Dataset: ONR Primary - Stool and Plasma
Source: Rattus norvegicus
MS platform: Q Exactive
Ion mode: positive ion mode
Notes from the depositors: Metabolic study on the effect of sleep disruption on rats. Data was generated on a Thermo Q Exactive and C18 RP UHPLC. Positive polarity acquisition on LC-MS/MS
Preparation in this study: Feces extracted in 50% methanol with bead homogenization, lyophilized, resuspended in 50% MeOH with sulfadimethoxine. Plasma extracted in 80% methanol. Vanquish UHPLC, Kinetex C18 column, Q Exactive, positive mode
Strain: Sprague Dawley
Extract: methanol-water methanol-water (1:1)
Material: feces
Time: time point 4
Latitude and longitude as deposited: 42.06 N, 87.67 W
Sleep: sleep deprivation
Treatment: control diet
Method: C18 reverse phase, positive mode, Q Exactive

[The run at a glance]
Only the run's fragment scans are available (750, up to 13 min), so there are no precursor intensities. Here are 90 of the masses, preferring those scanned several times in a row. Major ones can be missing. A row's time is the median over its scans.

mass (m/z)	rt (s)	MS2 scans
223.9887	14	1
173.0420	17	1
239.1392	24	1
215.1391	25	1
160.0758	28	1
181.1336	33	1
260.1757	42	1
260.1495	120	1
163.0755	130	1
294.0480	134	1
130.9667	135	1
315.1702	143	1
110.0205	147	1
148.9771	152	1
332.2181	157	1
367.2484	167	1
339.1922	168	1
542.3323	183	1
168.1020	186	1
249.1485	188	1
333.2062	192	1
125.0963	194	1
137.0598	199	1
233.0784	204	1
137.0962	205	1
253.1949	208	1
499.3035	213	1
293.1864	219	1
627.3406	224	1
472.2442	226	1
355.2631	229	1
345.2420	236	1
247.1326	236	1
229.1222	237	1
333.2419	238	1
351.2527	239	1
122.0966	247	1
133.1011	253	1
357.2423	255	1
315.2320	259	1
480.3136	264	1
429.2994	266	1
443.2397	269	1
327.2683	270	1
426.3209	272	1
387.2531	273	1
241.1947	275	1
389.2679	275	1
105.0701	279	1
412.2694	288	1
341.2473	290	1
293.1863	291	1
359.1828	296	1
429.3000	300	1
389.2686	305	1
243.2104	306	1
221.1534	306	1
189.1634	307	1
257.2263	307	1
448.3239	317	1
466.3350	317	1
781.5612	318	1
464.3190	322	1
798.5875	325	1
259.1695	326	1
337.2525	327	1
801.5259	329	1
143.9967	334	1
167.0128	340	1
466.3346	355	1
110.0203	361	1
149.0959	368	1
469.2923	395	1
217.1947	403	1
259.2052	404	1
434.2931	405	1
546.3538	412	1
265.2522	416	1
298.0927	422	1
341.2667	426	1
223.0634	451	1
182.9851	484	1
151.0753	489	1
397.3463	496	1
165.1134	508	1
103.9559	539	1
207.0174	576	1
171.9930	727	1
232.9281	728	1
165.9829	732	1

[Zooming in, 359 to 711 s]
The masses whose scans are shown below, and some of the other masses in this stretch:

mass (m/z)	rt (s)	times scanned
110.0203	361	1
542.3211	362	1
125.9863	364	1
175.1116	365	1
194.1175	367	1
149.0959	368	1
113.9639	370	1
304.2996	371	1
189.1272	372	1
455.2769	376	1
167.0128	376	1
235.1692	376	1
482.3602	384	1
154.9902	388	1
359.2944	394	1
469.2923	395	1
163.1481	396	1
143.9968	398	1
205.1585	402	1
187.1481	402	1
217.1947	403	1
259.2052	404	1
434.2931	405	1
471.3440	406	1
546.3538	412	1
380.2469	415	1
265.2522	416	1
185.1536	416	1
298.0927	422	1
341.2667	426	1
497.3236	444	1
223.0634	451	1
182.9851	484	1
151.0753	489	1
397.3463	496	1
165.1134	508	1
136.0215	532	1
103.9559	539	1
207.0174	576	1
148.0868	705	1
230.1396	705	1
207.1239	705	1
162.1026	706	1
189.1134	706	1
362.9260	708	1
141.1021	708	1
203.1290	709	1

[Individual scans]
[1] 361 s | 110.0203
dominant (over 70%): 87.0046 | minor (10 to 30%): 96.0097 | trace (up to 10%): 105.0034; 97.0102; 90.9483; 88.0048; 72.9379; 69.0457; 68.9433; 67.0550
Likely inorganic or metal-containing ion. This scan alone may not settle the call. Estimated probability 0.90.

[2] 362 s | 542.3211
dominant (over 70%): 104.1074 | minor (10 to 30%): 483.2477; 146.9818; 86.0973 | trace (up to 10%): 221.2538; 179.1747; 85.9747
C26H50NNaO7P+; most likely C26H50NO7P as [M+Na]+. No structure assigned. Estimated probability 0.94. Class: Glycerophospholipids.
Fragment ions: 483.2477 C23H41NaO7P+ | 146.9818 C2H5NaO4P+ | 104.1074 C5H14NO+ | 86.0973 C5H12N+

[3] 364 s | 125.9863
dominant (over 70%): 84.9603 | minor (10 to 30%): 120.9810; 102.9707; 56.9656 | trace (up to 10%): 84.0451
Likely calcium adduct ion: CaC3H4NO2+. Estimated probability 0.65.

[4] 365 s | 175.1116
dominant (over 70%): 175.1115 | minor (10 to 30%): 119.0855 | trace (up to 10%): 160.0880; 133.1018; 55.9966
C12H15O+; most likely C12H14O as [M+H]+. No structure assigned. Estimated probability 0.73.
Chance of each structure for C12H14O [M+H]+: 5,7,8-trimethyl-2H-chromene, Cc1cc(C)c2c(c1C)OCC=C2: 0.35 | 10-ethylidenespiro[4.5]deca-6,8-dien-4-one, CC=C1C=CC=CC12CCCC2=O: 0.13 | 5,6-dimethyl-3,4-dihydro-1H-naphthalen-2-one, Cc1ccc2c(c1C)CCC(=O)C2: 0.08 | 2-(2,4-dimethylphenyl)cyclobutan-1-one, Cc1ccc(C2CCC2=O)c(C)c1: 0.05 | tetracyclo[6.2.1.12,5.01,6]dodec-6-en-10-one, O=C1CC2C=C3C4CCC(C4)C13C2: 0.04 | none of these: 0.35
Fragment ions: 175.1115 C12H15O+ precursor | 160.0880 C11H12O+• | 133.1018 C10H13+ | 119.0855 C9H11+

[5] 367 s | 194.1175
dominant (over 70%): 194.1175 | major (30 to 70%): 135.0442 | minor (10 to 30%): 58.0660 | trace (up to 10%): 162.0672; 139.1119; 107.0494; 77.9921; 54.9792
Tentatively (4-carboxyphenyl)methyl-trimethylazanium, C[N+](C)(C)Cc1ccc(C(=O)O)cc1 (C11H16NO2, [M]+). Estimated probability 0.58.
Chance of each structure for C11H16NO2 [M]+: (4-carboxyphenyl)methyl-trimethylazanium, C[N+](C)(C)Cc1ccc(C(=O)O)cc1: 0.58 | (3-carboxyphenyl)methyl-trimethylazanium, C[N+](C)(C)Cc1cccc(C(=O)O)c1: 0.06 | none of these: 0.36
Fragment ions: 194.1175 C11H16NO2+ precursor | 135.0442 C8H7O2+ | 107.0494 C7H7O+ | 58.0660 C3H8N+

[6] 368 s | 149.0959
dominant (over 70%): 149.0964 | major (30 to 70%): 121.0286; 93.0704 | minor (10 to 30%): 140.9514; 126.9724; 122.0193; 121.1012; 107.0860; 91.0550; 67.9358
Ion formula C10H13O+; adduct and structure open.

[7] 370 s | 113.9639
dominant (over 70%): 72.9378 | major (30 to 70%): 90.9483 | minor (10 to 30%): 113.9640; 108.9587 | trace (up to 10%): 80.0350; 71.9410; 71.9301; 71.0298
Likely iron adduct ion: FeC2H4NO+. Estimated probability 0.97.

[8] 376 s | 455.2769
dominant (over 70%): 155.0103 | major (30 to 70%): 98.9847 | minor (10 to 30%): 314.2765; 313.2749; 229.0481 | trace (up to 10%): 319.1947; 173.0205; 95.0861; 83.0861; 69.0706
C21H44O8P+; most likely C21H43O8P as [M+H]+. No structure assigned. Estimated probability 0.95. Class: Glycerophospholipids.
Fragment ions: 313.2749 C19H37O3+ | 229.0481 C6H14O7P+ | 173.0205 C3H10O6P+ | 155.0103 C3H8O5P+ | 98.9847 H4O4P+ | 95.0861 C7H11+ | 83.0861 C6H11+ | 69.0706 C5H9+

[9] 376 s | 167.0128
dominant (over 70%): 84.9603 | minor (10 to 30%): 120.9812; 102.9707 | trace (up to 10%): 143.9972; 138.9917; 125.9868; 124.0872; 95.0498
Likely inorganic or metal-containing ion. Estimated probability 0.80.

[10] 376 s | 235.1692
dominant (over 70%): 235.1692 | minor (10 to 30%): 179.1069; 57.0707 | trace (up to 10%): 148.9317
Tentatively 3,5-Ditert-butyl-4-hydroxybenzaldehyde, CC(C)(C)c1cc(C=O)cc(C(C)(C)C)c1O or a related isomer (C15H22O2, [M+H]+). Estimated probability 0.52.
Chance of each structure for C15H22O2 [M+H]+: 3,5-Ditert-butyl-4-hydroxybenzaldehyde, CC(C)(C)c1cc(C=O)cc(C(C)(C)C)c1O: 0.48 | 3,5-Di-tert-butylsalicylaldehyde, CC(C)(C)c1cc(C=O)c(O)c(C(C)(C)C)c1: 0.14 | [2,6-di(butan-2-yl)phenyl] formate, CCC(C)c1cccc(C(C)CC)c1OC=O: 0.04 | none of these: 0.34
Fragment ions: 235.1692 C15H23O2+ precursor | 179.1069 C11H15O2+ | 57.0707 C4H9+

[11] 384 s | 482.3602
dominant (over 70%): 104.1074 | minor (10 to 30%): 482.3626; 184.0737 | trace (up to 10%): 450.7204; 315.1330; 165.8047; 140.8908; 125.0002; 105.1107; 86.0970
Likely the lipid LPC O-16:0 (C24H52NO6P, [M+H]+). Estimated probability 0.83.
Fragment ions: 482.3626 C24H53NO6P+ precursor | 184.0737 C5H15NO4P+ | 125.0002 C2H6O4P+ | 104.1074 C5H14NO+ | 86.0970 C5H12N+

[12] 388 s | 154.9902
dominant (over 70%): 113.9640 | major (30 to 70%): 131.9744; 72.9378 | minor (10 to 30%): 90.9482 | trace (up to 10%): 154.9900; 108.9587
Likely inorganic or metal-containing ion. Estimated probability 0.80.

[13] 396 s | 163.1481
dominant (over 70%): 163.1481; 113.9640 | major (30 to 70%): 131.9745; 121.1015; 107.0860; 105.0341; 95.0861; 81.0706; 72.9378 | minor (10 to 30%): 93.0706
Tentative composition C12H19+.

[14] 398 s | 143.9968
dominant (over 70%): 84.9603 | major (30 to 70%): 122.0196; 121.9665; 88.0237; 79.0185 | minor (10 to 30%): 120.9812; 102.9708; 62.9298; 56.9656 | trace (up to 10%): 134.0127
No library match. No confident formula. Low-mass fragments fit 79.0185 C5H3O+.

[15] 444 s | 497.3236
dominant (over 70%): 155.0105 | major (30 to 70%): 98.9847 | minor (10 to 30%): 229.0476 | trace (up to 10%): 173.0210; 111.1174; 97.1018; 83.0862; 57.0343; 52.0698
[M+H]+ of LPG O-18:1, C24H49O8P. Estimated probability 0.94.
Fragment ions: 229.0476 C6H14O7P+ | 173.0210 C3H10O6P+ | 155.0105 C3H8O5P+ | 111.1174 C8H15+ | 98.9847 H4O4P+ | 97.1018 C7H13+ | 83.0862 C6H11+ | 57.0343 C3H5O+

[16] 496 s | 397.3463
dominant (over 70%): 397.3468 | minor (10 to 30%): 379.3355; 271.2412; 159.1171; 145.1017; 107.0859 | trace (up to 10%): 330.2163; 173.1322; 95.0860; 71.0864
Ion formula C28H45O+; adduct and structure open. Estimated probability 1.00.
Chance of each structure for C28H44O [M+H]+: Vitamin D2, C=C1CCC(O)CC1=CC=C1CCCC2(C)C1CCC2C(C)C=CC(C)C(C)C: 0.42 | ergosta-5,7,24(28)-trien-3beta-ol, C=C(CCC(C)C1CCC2C3=CC=C4CC(O)CCC4(C)C3CCC21C)C(C)C: 0.08 | none of these: 0.50
Fragment ions: 397.3468 C28H45O+ precursor | 379.3355 C28H43+ | 173.1322 C13H17+ | 159.1171 C12H15+ | 145.1017 C11H13+ | 107.0859 C8H11+ | 95.0860 C7H11+ | 71.0864 C5H11+

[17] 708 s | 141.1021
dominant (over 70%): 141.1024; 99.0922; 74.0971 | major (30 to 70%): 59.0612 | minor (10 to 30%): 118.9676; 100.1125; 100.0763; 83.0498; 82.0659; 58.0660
Ion formula C7H13N2O+; adduct and structure open. Estimated probability 1.00.
Fragment ions: 141.1024 C7H13N2O+ precursor | 100.0763 C5H10NO+ | 99.0922 C5H11N2+ | 83.0498 C5H7O+ | 82.0659 C5H8N+ | 74.0971 C4H12N+ | 59.0612 C2H7N2+ | 58.0660 C3H8N+

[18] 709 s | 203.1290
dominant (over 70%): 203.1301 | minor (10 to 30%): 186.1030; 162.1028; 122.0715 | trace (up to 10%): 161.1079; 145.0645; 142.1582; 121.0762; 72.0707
Ion formula C11H15N4+; adduct and structure open. Estimated probability 0.99.
Fragment ions: 203.1301 C11H15N4+ precursor | 186.1030 C11H12N3+ | 162.1028 C9H12N3+ | 161.1079 C10H13N2+ | 145.0645 C8H7N3+• | 122.0715 C6H8N3+ | 121.0762 C7H9N2+

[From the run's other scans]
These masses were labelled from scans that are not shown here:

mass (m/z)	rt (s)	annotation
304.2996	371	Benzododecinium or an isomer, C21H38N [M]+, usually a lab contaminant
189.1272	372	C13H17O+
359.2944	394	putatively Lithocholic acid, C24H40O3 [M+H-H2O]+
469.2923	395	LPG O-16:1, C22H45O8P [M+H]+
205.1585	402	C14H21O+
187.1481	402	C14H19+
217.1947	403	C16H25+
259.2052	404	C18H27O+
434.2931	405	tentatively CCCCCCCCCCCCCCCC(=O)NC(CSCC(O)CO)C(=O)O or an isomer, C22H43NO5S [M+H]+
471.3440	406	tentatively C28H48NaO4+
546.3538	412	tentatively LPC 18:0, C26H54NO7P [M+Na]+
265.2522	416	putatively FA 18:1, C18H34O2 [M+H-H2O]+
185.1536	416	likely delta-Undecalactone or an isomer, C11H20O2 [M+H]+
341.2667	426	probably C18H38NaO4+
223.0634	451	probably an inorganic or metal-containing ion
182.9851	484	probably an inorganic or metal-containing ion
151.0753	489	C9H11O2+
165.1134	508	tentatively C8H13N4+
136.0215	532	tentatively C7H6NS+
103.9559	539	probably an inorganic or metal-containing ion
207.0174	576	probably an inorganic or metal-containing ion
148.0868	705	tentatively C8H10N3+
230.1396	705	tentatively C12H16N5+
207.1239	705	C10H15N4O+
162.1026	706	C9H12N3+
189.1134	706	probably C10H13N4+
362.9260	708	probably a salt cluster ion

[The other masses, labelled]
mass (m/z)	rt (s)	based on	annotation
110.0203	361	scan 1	probably an inorganic or metal-containing ion
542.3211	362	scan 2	probably C26H50NO7P [M+Na]+
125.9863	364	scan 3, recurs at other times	probably a calcium adduct ion (perhaps background, or a peak's tail)
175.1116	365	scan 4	probably C12H14O [M+H]+
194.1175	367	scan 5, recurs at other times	tentatively (4-carboxyphenyl)methyl-trimethylazanium, C11H16NO2 [M]+, usually a lab contaminant (perhaps background, or a peak's tail)
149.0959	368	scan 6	probably C10H13O+
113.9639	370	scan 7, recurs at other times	probably an iron adduct ion (perhaps background, or a peak's tail)
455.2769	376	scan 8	probably C21H43O8P [M+H]+
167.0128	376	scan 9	probably an inorganic or metal-containing ion
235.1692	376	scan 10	tentatively 3,5-Ditert-butyl-4-hydroxybenzaldehyde or an isomer, C15H22O2 [M+H]+, usually a lab contaminant
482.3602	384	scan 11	likely LPC O-16:0, C24H52NO6P [M+H]+
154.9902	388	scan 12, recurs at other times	probably an inorganic or metal-containing ion (perhaps background, or a peak's tail)
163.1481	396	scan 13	tentatively C12H19+
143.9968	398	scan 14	unlabelled
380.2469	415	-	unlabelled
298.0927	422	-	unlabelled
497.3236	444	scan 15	LPG O-18:1, C24H49O8P [M+H]+
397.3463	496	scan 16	C28H45O+
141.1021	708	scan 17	C7H13N2O+
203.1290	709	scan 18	C11H15N4+